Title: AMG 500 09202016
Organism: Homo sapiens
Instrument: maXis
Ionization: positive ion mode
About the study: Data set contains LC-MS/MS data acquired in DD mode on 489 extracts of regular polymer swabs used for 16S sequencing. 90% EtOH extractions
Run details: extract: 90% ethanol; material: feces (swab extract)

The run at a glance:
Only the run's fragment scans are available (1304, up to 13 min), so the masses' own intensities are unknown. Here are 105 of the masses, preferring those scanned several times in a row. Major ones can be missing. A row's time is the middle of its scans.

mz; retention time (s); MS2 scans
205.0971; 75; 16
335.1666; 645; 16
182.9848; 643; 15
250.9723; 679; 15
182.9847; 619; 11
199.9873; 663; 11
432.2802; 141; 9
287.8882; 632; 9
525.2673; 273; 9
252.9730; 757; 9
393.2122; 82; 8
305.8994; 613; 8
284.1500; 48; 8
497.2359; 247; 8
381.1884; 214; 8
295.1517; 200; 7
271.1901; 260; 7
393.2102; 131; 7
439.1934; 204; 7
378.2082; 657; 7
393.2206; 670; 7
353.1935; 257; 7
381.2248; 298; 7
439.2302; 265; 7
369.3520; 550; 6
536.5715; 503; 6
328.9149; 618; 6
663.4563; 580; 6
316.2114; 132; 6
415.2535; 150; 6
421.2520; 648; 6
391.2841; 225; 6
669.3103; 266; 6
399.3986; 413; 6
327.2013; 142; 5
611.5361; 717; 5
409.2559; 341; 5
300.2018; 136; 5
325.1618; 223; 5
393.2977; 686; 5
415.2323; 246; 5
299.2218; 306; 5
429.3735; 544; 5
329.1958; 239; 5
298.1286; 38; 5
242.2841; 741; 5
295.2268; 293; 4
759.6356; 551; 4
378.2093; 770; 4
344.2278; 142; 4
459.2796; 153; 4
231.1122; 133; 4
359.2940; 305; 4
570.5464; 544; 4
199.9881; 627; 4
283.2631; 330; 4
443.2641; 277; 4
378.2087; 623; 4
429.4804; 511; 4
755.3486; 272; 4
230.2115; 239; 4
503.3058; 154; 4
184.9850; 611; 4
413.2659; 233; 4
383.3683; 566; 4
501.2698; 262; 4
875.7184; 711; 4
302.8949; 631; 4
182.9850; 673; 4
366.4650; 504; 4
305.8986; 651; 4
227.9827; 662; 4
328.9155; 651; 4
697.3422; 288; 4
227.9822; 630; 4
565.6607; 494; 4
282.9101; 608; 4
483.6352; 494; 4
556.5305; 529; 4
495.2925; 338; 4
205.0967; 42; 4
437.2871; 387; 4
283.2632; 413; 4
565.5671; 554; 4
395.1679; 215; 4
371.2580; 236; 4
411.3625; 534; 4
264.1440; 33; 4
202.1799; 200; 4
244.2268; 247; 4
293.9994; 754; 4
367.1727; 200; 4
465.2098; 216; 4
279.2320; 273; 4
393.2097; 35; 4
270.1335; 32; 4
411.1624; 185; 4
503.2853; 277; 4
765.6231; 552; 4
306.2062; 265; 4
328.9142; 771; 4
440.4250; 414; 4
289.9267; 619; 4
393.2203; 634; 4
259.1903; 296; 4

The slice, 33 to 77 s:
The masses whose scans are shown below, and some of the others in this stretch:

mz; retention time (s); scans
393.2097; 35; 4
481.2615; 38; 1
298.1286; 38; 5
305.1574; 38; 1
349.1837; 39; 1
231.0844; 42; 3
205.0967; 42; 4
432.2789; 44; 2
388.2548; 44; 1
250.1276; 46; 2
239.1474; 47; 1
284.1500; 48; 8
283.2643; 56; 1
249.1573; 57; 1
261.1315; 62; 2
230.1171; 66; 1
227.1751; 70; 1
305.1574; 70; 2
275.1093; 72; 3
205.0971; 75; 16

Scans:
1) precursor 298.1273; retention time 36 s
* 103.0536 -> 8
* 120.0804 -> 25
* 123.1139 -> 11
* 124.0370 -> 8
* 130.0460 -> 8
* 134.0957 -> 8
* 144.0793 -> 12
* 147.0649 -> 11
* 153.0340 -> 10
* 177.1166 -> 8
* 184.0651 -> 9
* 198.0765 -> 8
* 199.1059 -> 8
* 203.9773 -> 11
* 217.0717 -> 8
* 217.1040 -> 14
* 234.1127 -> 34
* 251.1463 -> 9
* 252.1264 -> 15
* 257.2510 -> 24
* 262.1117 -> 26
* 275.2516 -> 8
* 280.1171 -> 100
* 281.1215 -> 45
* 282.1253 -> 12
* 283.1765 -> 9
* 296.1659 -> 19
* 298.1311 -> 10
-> Composition C14H20NO6+; not identified further. A better scan would help confirm this.

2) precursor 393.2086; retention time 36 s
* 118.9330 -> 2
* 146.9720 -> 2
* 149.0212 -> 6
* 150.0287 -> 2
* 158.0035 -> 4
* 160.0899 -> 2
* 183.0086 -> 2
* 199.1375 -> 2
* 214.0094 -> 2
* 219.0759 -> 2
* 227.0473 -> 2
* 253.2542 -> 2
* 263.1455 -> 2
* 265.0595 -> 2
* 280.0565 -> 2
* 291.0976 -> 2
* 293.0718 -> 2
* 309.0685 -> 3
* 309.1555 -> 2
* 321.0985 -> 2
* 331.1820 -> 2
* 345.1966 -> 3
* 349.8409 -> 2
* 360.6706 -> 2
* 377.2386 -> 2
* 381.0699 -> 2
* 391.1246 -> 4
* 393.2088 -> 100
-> Composition C16H34NaO9+; not identified further. This ion alone may not settle the call.

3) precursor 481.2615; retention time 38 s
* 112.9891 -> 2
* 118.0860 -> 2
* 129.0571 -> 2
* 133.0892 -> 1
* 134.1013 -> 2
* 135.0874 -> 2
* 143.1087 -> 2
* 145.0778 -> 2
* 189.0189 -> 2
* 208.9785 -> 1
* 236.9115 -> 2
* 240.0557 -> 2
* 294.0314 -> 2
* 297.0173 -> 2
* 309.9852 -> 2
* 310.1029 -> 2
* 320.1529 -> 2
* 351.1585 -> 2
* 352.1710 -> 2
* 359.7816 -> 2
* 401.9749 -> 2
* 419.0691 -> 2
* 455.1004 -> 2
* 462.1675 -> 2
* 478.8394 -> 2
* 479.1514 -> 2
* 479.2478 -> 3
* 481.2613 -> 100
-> Composition C20H42NaO11+; not identified further. This ion alone may not settle the call.

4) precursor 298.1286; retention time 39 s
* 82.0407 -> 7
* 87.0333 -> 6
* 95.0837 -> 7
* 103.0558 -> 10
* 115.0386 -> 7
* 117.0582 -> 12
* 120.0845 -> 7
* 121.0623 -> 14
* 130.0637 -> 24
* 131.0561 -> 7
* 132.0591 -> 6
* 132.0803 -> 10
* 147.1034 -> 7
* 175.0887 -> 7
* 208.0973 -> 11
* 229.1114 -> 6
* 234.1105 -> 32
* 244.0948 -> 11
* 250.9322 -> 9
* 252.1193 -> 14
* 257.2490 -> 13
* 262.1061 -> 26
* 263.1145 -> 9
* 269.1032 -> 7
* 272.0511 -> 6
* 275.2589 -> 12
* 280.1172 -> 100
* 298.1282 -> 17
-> Composition C14H20NO6+; not identified further.
Peak formulas, by exact mass:
115.0386 = C5H7O3+
130.0637 = C9H8N+
132.0803 = C9H10N+
234.1105 = C13H16NO3+ (CH2O2 + H2O lost)
244.0948 = C14H14NO3+ (3 H2O lost)
262.1061 = C14H16NO4+ (2 H2O lost)
280.1172 = C14H18NO5+ (H2O lost)
298.1282 = C14H20NO6+ precursor

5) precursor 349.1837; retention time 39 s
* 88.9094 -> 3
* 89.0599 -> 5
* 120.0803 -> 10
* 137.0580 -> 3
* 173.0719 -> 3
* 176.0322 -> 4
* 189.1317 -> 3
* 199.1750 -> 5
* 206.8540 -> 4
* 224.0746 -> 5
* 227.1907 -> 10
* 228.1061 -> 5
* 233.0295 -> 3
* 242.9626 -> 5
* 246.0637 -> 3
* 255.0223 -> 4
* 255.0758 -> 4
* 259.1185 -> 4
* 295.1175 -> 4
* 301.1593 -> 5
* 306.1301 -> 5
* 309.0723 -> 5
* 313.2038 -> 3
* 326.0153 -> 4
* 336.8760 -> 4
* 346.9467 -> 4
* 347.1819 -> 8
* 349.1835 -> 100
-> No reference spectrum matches. No formula scored well. By mass alone: 120.0803 C8H10N+, 89.0599 C4H9O2+. Commonly read as 120.0803 (phenylalanine immonium), 89.0599 (polyethylene glycol unit), though other structures fit.

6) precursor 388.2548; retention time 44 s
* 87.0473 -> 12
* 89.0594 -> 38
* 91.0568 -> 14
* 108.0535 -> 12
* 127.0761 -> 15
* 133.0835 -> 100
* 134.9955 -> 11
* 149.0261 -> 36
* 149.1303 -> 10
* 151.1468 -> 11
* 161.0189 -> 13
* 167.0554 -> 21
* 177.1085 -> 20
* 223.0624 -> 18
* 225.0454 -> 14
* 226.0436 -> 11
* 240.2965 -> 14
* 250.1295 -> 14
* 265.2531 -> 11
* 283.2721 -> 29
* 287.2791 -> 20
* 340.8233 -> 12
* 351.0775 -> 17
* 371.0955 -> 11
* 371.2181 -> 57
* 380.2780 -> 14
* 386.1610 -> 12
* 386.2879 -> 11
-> Ion formula probably C16H38NO9+. A better scan would help confirm this. Much of the strong signal is not assigned to this ion.

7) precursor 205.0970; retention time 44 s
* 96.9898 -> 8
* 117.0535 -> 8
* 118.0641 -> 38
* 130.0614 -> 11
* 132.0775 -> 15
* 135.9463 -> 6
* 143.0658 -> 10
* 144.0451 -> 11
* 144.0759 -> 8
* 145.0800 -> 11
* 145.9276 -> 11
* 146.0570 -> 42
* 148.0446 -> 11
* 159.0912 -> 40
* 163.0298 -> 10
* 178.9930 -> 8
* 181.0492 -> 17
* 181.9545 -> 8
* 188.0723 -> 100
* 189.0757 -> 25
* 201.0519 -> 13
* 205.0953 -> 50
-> Composition C11H13N2O2+; not identified further. A better scan would help confirm this.

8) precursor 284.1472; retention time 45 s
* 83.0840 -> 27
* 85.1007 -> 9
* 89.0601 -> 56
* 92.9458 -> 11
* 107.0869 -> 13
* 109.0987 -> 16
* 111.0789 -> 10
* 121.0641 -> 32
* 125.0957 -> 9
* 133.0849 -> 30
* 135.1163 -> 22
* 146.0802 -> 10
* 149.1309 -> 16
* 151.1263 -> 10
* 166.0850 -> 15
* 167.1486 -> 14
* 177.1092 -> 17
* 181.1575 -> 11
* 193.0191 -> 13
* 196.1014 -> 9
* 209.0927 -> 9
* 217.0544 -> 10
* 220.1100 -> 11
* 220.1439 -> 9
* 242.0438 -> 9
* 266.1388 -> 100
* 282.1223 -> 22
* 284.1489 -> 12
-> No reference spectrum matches. No formula scored well. By mass alone: 146.0802 C6H12NO3+, 135.1163 C10H15+, 125.0957 C8H13O+, 121.0641 C8H9O+, 85.1007 C6H13+.

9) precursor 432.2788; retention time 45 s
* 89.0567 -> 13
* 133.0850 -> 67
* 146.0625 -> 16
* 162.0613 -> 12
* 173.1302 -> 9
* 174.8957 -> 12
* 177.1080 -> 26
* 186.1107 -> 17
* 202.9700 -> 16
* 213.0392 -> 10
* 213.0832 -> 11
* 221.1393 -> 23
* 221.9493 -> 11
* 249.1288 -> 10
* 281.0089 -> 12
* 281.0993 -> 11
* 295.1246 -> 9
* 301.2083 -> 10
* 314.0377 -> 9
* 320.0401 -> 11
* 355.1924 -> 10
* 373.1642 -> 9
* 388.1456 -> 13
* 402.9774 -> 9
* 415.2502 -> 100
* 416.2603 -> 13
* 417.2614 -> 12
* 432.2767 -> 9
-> Ion formula probably C18H42NO10+. A better scan would help confirm this.
Peak formulas, by exact mass:
133.0850 = C6H13O3+
186.1107 = C9H16NO3+
221.1393 = C13H19NO2+•
415.2502 = C18H39O10+ (NH3 lost)
432.2767 = C18H42NO10+ precursor

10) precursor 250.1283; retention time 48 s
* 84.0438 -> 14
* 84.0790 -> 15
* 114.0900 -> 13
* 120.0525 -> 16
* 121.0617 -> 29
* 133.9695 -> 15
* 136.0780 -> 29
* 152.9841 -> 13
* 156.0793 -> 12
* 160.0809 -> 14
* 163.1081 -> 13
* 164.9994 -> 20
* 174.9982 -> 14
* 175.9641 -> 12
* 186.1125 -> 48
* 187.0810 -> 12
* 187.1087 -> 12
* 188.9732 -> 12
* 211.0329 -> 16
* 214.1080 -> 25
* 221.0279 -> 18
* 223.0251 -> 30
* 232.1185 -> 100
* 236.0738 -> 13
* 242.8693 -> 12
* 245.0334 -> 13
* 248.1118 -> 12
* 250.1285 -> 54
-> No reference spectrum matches. No formula scored well. Neutral losses: CH2O2 + H2O to 186.1125. By mass alone: 84.0438 C4H6NO+.

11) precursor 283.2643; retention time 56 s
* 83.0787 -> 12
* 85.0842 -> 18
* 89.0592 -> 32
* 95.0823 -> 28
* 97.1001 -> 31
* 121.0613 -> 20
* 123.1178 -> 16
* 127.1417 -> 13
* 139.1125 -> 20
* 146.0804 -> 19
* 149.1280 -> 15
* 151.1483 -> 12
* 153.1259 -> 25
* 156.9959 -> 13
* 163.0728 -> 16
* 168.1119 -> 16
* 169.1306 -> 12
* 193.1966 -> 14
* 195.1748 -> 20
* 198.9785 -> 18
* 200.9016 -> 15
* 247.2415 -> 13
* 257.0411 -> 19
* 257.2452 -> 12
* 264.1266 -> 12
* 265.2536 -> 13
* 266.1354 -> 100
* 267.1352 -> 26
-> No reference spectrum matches. No formula scored well. Neutral losses: H2O to 265.2536, 2 H2O to 247.2415. By mass alone: 89.0592 C4H9O2+. Commonly read as 89.0592 (polyethylene glycol unit), though other structures fit.

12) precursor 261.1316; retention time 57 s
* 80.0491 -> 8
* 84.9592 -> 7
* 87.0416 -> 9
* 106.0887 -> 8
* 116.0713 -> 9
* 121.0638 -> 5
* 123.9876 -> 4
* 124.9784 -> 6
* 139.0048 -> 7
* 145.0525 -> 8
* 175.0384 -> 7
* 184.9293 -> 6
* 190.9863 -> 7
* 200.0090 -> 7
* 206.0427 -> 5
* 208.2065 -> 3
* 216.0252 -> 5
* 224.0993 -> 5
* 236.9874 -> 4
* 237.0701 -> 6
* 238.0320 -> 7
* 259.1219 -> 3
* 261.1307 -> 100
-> Ion formula probably C10H22NaO6+. This ion alone may not settle the call.

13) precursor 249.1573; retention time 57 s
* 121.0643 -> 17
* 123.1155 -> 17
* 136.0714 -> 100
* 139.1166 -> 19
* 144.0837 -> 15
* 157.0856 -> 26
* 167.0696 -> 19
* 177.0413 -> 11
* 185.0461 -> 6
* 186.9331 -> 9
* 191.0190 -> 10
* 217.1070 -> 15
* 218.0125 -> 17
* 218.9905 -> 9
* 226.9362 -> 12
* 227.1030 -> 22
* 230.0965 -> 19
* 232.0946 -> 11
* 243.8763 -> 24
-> Composition C12H22N2NaO2+; not identified further. A better scan would help confirm this. Much of the strong signal is not assigned to this ion.

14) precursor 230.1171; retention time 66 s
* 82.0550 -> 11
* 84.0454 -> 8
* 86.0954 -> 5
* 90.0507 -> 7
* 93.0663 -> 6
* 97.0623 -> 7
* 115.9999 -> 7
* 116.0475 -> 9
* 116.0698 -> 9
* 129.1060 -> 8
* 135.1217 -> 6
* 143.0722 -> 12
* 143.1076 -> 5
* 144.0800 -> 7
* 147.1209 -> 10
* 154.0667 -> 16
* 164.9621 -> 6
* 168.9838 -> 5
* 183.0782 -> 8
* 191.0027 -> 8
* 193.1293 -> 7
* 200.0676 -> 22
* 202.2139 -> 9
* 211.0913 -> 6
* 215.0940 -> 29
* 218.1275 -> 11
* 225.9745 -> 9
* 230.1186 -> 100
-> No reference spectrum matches. No formula scored well. By mass alone: 144.0800 C10H10N+.

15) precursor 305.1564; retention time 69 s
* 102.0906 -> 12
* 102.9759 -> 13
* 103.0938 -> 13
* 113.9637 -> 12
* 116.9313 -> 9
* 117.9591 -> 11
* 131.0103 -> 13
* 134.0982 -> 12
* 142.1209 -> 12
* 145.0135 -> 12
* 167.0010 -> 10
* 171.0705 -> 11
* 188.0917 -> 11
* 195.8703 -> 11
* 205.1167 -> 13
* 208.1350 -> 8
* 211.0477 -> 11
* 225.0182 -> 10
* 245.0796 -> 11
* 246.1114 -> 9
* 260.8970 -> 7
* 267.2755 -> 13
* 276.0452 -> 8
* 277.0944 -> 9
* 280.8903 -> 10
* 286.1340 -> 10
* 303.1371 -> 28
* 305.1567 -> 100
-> Ion formula probably C12H26NaO7+. This ion alone may not settle the call. Much of the strong signal is not assigned to this ion.

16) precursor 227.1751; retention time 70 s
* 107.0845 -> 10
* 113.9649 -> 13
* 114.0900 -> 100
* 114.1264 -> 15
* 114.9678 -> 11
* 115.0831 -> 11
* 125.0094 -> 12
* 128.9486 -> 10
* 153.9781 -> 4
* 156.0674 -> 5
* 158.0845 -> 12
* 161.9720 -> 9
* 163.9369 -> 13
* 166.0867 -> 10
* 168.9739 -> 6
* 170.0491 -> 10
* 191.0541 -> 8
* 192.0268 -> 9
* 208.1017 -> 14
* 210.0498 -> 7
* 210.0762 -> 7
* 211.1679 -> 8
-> Ion formula probably C12H23N2O2+.
Peak formulas, by exact mass:
107.0845 = C8H11+
114.0900 = C6H12NO+
114.1264 = C7H16N+

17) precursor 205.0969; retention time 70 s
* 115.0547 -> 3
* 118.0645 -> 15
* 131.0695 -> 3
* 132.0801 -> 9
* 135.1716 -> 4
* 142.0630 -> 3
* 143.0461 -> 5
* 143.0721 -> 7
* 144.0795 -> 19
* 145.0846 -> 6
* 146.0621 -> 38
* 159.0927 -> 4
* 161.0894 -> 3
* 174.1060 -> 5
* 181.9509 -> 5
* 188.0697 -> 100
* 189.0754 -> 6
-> Tryptophan, C11H12N2O2, [M+H]+, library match (level 2). SMILES OC(=O)C(N)Cc1c[nH]c2ccccc12 The spectrum does not separate it from O=C(O)CNCc1c[nH]c2ccccc12.
Peak formulas, by exact mass:
118.0645 = C8H8N+ (C3H5NO2 lost)
132.0801 = C9H10N+ (C2H3NO2 lost)
144.0795 = C10H10N+ (CH3NO2 lost)
188.0697 = C11H10NO2+ (NH3 lost)

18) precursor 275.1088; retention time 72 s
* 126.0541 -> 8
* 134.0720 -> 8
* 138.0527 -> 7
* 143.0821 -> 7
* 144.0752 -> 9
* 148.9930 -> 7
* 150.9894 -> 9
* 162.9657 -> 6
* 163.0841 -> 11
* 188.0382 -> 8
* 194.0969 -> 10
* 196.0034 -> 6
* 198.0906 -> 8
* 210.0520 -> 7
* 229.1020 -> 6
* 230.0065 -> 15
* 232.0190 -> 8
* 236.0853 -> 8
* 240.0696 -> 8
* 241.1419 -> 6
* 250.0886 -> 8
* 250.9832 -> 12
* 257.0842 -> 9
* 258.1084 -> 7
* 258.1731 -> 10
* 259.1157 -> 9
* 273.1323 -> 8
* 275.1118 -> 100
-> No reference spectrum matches. No formula scored well. Neutral losses: H2O + NH3 to 240.0696, CH2O2 to 229.1020. By mass alone: 126.0541 C6H8NO2+.

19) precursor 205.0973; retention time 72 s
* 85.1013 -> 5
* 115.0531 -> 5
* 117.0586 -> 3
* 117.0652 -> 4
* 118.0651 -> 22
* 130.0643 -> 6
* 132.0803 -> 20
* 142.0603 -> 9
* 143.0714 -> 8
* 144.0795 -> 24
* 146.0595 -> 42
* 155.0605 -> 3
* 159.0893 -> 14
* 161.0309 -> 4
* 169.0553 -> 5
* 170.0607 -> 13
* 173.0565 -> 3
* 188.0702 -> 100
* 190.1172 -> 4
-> [M+H]+, C11H12N2O2, NC(Cc1c[nH]c2ccccc12)C(=O)O, Tryptophan [level 2].
Peak formulas, by exact mass:
115.0531 = C9H7+ (C2H6N2O2 lost)
117.0652 = C4H9N2O2+ (C7H4 lost)
118.0651 = C8H8N+ (piece *c1c[nH]c2ccccc12)
130.0643 = C9H8N+ indolylmethyl (quinolinium)
132.0803 = C9H10N+ (piece *Cc1c[nH]c2ccccc12)
144.0795 = C10H10N+ (CH3NO2 lost)
146.0595 = C9H8NO+ (C2H5NO lost)
188.0702 = C11H10NO2+ (NH3 lost)

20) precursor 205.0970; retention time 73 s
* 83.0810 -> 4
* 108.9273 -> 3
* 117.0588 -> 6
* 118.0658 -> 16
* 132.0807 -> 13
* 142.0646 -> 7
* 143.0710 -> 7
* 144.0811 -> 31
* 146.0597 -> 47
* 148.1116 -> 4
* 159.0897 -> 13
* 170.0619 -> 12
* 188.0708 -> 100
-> [M+H]+ of Tryptophan (C11H12N2O2); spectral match. NC(Cc1c[nH]c2ccccc12)C(=O)O Alternative with the same formula: O=C(O)CNCc1c[nH]c2ccccc12.
Peak formulas, by exact mass:
132.0807 = C9H10N+ (C2H3NO2 lost)
142.0646 = C10H8N+ (CH5NO2 lost)
146.0597 = C9H8NO+ (C2H5NO lost)

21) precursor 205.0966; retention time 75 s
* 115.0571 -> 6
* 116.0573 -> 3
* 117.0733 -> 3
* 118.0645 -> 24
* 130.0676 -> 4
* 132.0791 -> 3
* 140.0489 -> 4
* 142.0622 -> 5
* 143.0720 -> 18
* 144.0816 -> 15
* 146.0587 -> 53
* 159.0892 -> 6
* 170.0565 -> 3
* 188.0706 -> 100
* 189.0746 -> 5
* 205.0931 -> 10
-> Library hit: Tryptophan; C11H12N2O2; [M+H]+; NC(Cc1c[nH]c2ccccc12)C(=O)O.
Peak formulas, by exact mass:
118.0645 = C8H8N+ (piece *c1c[nH]c2ccccc12)
143.0720 = C10H9N+•
146.0587 = C9H8NO+ (C2H5NO lost)
188.0706 = C11H10NO2+ (NH3 lost)

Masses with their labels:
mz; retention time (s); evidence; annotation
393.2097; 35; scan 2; probably C16H34NaO9+
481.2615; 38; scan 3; probably C20H42NaO11+
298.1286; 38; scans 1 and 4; probably C14H20NO6+
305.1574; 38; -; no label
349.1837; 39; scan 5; no label
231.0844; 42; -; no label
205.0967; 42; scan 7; probably C11H13N2O2+
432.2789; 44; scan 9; tentatively C18H42NO10+
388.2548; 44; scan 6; tentatively C16H38NO9+ (the spectrum may be mixed)
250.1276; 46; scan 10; no label
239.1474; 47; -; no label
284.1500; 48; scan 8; no label
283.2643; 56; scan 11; no label
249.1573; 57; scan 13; probably C12H22N2NaO2+ (the spectrum may be mixed)
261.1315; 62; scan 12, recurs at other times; tentatively C10H22NaO6+ (perhaps background, or a peak's tail)
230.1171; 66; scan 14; no label
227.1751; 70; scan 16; tentatively C12H23N2O2+
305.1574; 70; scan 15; tentatively C12H26NaO7+ (the spectrum may be mixed)
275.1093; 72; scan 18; no label
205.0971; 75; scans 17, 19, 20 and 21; putatively Tryptophan or an isomer, C11H12N2O2 [M+H]+